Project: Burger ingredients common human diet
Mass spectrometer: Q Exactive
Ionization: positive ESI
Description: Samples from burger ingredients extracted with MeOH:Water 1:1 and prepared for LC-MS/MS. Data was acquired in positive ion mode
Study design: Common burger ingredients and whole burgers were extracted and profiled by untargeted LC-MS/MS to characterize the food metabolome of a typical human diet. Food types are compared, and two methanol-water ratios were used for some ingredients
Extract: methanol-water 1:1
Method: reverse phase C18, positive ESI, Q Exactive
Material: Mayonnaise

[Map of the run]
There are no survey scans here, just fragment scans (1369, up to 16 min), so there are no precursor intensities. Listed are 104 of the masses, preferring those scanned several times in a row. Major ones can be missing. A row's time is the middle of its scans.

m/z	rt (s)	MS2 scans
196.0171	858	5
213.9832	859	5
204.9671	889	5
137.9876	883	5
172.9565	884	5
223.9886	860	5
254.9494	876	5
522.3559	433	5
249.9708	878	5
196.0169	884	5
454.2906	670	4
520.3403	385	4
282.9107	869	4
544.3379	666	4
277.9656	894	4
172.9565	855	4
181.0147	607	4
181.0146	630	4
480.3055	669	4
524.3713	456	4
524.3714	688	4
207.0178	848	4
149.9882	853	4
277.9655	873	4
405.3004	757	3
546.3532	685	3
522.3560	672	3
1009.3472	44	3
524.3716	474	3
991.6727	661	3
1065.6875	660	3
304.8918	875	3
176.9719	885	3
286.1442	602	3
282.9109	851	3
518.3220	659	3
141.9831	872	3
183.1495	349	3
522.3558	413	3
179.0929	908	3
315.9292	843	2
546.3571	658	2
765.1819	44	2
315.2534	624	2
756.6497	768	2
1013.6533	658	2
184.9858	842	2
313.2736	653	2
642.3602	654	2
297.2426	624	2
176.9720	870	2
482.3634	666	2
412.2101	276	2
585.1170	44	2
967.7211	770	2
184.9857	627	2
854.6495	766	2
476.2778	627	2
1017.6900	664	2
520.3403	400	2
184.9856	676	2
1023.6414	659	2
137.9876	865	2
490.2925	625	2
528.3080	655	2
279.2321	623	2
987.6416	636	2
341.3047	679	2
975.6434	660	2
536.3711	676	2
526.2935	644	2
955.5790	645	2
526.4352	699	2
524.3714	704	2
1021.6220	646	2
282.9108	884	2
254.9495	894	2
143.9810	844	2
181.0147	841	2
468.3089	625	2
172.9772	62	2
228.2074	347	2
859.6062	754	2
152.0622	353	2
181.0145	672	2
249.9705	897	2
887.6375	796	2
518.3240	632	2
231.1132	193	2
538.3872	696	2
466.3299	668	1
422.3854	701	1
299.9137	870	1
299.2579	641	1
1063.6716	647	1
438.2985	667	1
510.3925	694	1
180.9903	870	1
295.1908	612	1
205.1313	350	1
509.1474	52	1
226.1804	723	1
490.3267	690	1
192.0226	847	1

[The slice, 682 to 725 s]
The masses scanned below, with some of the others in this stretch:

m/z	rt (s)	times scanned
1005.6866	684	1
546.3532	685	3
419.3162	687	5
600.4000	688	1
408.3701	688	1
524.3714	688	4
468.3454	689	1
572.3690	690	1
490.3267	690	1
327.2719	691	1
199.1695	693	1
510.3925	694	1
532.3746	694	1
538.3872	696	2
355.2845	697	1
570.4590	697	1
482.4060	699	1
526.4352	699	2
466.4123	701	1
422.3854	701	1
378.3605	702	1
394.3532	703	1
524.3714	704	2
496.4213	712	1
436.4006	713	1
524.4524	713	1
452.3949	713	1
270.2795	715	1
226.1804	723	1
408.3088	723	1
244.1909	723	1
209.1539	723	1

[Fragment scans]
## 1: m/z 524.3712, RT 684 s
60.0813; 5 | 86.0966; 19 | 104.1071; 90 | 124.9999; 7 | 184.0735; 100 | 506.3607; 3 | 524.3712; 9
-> Fragments are those of a lysophosphatidylcholine. Mass fits LPC 18:0, C26H54NO7P, as [M+H]+.
Annotated peaks:
  524.3712: C26H55NO7P+ precursor
  184.0735: C5H15NO4P+
  124.9999: C2H6O4P+
  104.1071: C5H14NO+
  86.0966: C5H12N+
  60.0813: C3H10N+

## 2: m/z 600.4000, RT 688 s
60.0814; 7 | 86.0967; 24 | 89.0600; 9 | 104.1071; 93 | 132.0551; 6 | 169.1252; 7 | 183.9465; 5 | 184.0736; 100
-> A weak lead: LPC 24:4, C32H58NO7P, [M+H]+.
Annotated peaks:
  184.0736: C5H15NO4P+
  104.1071: C5H14NO+
  86.0967: C5H12N+
  60.0814: C3H10N+

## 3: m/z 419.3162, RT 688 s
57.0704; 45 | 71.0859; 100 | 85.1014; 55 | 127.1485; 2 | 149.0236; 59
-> Level 4: C26H42O4 | [M+H]+.
Annotated peaks:
  149.0236: C8H5O3+
  85.1014: C6H13+
  71.0859: C5H11+
  57.0704: C4H9+

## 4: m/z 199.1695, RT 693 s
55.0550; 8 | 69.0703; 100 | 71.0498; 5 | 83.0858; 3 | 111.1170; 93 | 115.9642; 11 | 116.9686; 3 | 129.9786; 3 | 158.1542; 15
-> Composition C12H23O2+; not identified further.
Candidates for C12H24O3 [M+H-H2O]+, with the chance of each:
  16% CC(C)C(=O)OCC(C)(C)C(O)C(C)C
  84% other
Annotated peaks:
  111.1170: C8H15+ loss of C4H8O2
  71.0498: C4H7O+
  69.0703: C5H9+
  55.0550: C4H7+

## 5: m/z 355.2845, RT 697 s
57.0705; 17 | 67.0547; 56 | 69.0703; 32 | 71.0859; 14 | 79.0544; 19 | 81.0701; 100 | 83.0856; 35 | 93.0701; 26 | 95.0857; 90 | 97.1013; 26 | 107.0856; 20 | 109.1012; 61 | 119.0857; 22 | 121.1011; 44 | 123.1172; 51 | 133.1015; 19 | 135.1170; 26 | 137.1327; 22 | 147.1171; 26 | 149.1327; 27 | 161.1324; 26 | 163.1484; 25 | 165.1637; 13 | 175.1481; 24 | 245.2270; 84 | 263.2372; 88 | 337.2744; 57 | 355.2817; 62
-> [M+H]+ of MG 18:2, C21H38O4; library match, given at the level the spectrum supports. The chain is known only by its carbons and double bonds.
Annotated peaks:
  355.2817: C21H39O4+ precursor
  337.2744: C21H37O3+ loss of H2O
  263.2372: C18H31O+ loss of C3H8O3
  245.2270: C18H29+
  175.1481: C13H19+
  165.1637: C12H21+
  163.1484: C12H19+
  161.1324: C12H17+
  149.1327: C11H17+
  147.1171: C11H15+
  137.1327: C10H17+
  135.1170: C10H15+
  133.1015: C10H13+
  123.1172: C9H15+
  121.1011: C9H13+
  119.0857: C9H11+
  109.1012: C8H13+
  107.0856: C8H11+
  97.1013: C7H13+
  95.0857: C7H11+
  93.0701: C7H9+
  83.0856: C6H11+
  81.0701: C6H9+
  79.0544: C6H7+

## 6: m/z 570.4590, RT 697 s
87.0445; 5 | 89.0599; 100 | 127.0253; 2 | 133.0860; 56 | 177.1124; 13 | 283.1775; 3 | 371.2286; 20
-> C29H64NO9+; most likely C29H60O9 as [M+NH4]+. No structure assigned.
Candidates for C29H60O9 [M+NH4]+, with the chance of each:
  26% CCCCCCCCCCCC(C)OCCOCCOCCOCCOCCOCCOCCOCCO
  14% CCCCCCCCCCCCCOCCOCCOCCOCCOCCOCCOCCOCCO
  4% CCCCCCCCCCC(CC)OCCOCCOCCOCCOCCOCCOCCOCCO (in silico)
  3% CCCCCCC(CCCCCC)OCCOCCOCCOCCOCCOCCOCCOCCO (in silico)
  53% other
Annotated peaks:
  371.2286: C16H35O9+
  177.1124: C8H17O4+
  133.0860: C6H13O3+
  89.0599: C4H9O2+
  87.0445: C4H7O2+

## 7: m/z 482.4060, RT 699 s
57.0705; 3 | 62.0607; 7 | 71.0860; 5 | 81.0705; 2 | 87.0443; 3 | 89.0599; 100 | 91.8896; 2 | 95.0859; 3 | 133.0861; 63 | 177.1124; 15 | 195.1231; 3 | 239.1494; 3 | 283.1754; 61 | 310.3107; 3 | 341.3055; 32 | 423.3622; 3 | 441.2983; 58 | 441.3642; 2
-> C25H56NO7+; most likely C25H52O7 as [M+NH4]+. No structure assigned. Likely class: Organooxygen compounds.
Candidates for C25H52O7 [M+NH4]+, with the chance of each:
  22% CCCCCCCCCCCCCOCCOCCOCCOCCOCCOCCO
  6% CCCCCCCCCCCC(C)OCCOCCOCCOCCOCCOCCO (in silico)
  72% other
Annotated peaks:
  283.1754: C12H27O7+
  71.0860: C5H11+

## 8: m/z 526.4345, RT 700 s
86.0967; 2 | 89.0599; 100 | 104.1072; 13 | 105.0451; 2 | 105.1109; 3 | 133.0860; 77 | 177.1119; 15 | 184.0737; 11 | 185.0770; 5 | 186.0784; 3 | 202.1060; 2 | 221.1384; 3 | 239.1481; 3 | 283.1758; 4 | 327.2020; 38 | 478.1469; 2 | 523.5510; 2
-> C27H60NO8+; most likely C27H56O8 as [M+NH4]+. No structure assigned.
Candidates for C27H56O8 [M+NH4]+, with the chance of each:
  19% CCCCCCCCCCCCCOCCOCCOCCOCCOCCOCCOCCO
  10% CCCCCCCCCCCC(C)OCCOCCOCCOCCOCCOCCOCCO (in silico)
  71% other
Annotated peaks:
  327.2020: C14H31O8+

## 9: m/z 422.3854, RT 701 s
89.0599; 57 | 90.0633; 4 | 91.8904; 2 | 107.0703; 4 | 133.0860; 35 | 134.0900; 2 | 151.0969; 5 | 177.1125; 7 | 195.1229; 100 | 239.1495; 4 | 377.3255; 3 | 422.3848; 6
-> C23H52NO5+; most likely C23H48O5 as [M+NH4]+. No structure assigned.
Candidates for C23H48O5 [M+NH4]+, with the chance of each:
  48% 2-[2-[2-(2-pentadecoxyethoxy)ethoxy]ethoxy]ethanol, CCCCCCCCCCCCCCCOCCOCCOCCOCCO
  52% other
Annotated peaks:
  422.3848: C23H52NO5+ precursor
  195.1229: C8H19O5+
  151.0969: C6H15O4+

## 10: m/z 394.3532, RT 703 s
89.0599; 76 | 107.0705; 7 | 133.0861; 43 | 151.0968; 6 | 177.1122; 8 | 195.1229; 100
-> C21H48NO5+; most likely C21H44O5 as [M+NH4]+. No structure assigned.
Candidates for C21H44O5 [M+NH4]+, with the chance of each:
  13% 2-[2-[2-(2-tridecoxyethoxy)ethoxy]ethoxy]ethanol, CCCCCCCCCCCCCOCCOCCOCCOCCO
  6% 2-[2-[2-(2-tridecan-7-yloxyethoxy)ethoxy]ethoxy]ethanol, CCCCCCC(CCCCCC)OCCOCCOCCOCCO
  4% CCCCCCCCCCCC(C)OCCOCCOCCOCCO (in silico)
  77% other
Annotated peaks:
  195.1229: C8H19O5+
  151.0968: C6H15O4+
  107.0705: C4H11O3+

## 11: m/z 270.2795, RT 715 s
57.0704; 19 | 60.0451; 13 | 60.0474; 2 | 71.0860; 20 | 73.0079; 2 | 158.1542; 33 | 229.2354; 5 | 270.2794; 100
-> C17H36NO+; most likely C17H35NO as [M+H]+. No structure assigned.
Candidates for C17H35NO [M+H]+, with the chance of each:
  28% N,N-bis(2-ethylhexyl)formamide, CCCCC(CC)CN(C=O)CC(CC)CCCC
  6% N,N-dioctylformamide, CCCCCCCCN(C=O)CCCCCCCC
  4% N-octylnonanamide, CCCCCCCCNC(=O)CCCCCCCC
  62% other
Annotated peaks:
  270.2794: C17H36NO+ precursor
  158.1542: C9H20NO+
  71.0860: C5H11+
  60.0451: C2H6NO+
  57.0704: C4H9+

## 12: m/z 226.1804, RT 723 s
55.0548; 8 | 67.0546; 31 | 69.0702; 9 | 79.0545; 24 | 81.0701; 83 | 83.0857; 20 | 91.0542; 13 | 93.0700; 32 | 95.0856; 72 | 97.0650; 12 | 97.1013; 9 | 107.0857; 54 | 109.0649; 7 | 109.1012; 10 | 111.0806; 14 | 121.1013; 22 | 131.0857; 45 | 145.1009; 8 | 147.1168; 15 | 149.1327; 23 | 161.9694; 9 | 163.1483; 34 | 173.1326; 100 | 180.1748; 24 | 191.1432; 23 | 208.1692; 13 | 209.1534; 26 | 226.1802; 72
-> Composition C13H24NO2+; not identified further.
Annotated peaks:
  226.1802: C13H24NO2+ precursor
  209.1534: C13H21O2+ loss of NH3
  208.1692: C13H22NO+ loss of H2O
  191.1432: C13H19O+ loss of H2O + NH3
  180.1748: C12H22N+ loss of CH2O2
  173.1326: C13H17+ loss of 2 H2O + NH3
  163.1483: C12H19+ loss of CH5NO2
  149.1327: C11H17+ loss of C2H7NO2
  147.1168: C11H15+
  145.1009: C11H13+
  131.0857: C10H11+
  121.1013: C9H13+
  111.0806: C7H11O+
  109.1012: C8H13+
  109.0649: C7H9O+
  107.0857: C8H11+
  97.1013: C7H13+
  97.0650: C6H9O+
  95.0856: C7H11+
  93.0700: C7H9+
  91.0542: C7H7+
  83.0857: C6H11+
  81.0701: C6H9+
  79.0545: C6H7+
  69.0702: C5H9+
  67.0546: C5H7+
  55.0548: C4H7+

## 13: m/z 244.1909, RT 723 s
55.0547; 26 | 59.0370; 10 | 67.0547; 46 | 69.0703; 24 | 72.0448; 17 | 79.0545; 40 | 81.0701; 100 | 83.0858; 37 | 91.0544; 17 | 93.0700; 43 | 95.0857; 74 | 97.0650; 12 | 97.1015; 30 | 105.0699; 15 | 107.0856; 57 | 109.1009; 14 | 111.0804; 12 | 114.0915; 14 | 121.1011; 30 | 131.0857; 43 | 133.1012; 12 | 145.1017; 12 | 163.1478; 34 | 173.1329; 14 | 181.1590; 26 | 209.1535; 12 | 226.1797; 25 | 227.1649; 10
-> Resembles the [M+H]+ spectrum of Brassylic acid (O=C(O)CCCCCCCCCCCC(=O)O, m/z 245.1747); the precursor differs by +HN -O. That gives C13H25NO3 ([M+H]+). Suggests O replaced by NH (such as acid to amide). The scaffold is a hypothesis.
Annotated peaks:
  227.1649: C13H23O3+ loss of NH3
  226.1797: C13H24NO2+ loss of H2O
  209.1535: C13H21O2+ loss of H2O + NH3
  181.1590: C12H21O+ loss of CH5NO2
  173.1329: C13H17+
  163.1478: C12H19+
  131.0857: C10H11+
  121.1011: C9H13+
  114.0915: C6H12NO+
  111.0804: C7H11O+
  109.1009: C8H13+
  107.0856: C8H11+
  105.0699: C8H9+
  97.1015: C7H13+
  97.0650: C6H9O+
  95.0857: C7H11+
  93.0700: C7H9+
  91.0544: C7H7+
  83.0858: C6H11+
  81.0701: C6H9+
  79.0545: C6H7+
  69.0703: C5H9+
  67.0547: C5H7+
  55.0547: C4H7+

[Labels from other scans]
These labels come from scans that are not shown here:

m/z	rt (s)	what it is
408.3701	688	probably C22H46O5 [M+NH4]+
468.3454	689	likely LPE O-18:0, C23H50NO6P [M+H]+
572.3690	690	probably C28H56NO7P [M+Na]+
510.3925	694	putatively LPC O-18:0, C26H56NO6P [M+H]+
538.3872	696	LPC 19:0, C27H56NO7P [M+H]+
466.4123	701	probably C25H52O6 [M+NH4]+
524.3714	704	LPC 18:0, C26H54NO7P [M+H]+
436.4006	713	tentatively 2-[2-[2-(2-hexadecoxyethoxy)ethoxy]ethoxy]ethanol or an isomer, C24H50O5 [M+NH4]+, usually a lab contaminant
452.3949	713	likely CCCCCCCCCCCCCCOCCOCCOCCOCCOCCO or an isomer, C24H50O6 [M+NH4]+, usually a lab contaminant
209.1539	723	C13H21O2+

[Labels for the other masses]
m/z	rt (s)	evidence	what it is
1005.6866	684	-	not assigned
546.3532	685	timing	probably [M+Na]+ of the molecule that gives 524.3714 (LPC 18:0)
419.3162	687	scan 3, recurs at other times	probably C26H42O4 [M+H]+ (perhaps background, or a peak's tail)
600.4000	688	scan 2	tentatively LPC 24:4, C32H58NO7P [M+H]+
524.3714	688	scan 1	LPC 18:0, C26H54NO7P [M+H]+
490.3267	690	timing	probably [M+Na]+ of the molecule that gives 468.3454 (likely LPE O-18:0)
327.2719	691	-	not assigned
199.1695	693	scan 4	C12H23O2+
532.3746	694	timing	probably [M+Na]+ of the molecule that gives 510.3925 (putatively LPC O-18:0)
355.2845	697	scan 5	putatively MG 18:2, C21H38O4 [M+H]+
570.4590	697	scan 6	probably C29H60O9 [M+NH4]+
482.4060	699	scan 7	probably C25H52O7 [M+NH4]+
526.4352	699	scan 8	probably C27H56O8 [M+NH4]+
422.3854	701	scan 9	probably C23H48O5 [M+NH4]+
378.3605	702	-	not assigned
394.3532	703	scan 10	probably C21H44O5 [M+NH4]+
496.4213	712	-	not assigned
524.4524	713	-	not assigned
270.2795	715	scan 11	probably C17H35NO [M+H]+
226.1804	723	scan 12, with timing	probably [M+H-H2O]+ of the molecule that gives 244.1909 (C13H25NO3)
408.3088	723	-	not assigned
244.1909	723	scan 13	probably C13H25NO3 [M+H]+

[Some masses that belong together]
- At 688 s, 2 masses probably come from one molecule, LPC 18:0 (C26H54NO7P): 524.3714 [M+H]+ and 546.3532 [M+Na]+.
- At 689 s, 2 masses probably come from one molecule, likely LPE O-18:0 (C23H50NO6P): 468.3454 [M+H]+ and 490.3267 [M+Na]+.
- At 694 s, 2 masses probably come from one molecule, putatively LPC O-18:0 (C26H56NO6P): 510.3925 [M+H]+ and 532.3746 [M+Na]+.
- At 723 s, 2 masses probably come from one molecule, C13H25NO3: 244.1909 [M+H]+ and 226.1804 [M+H-H2O]+.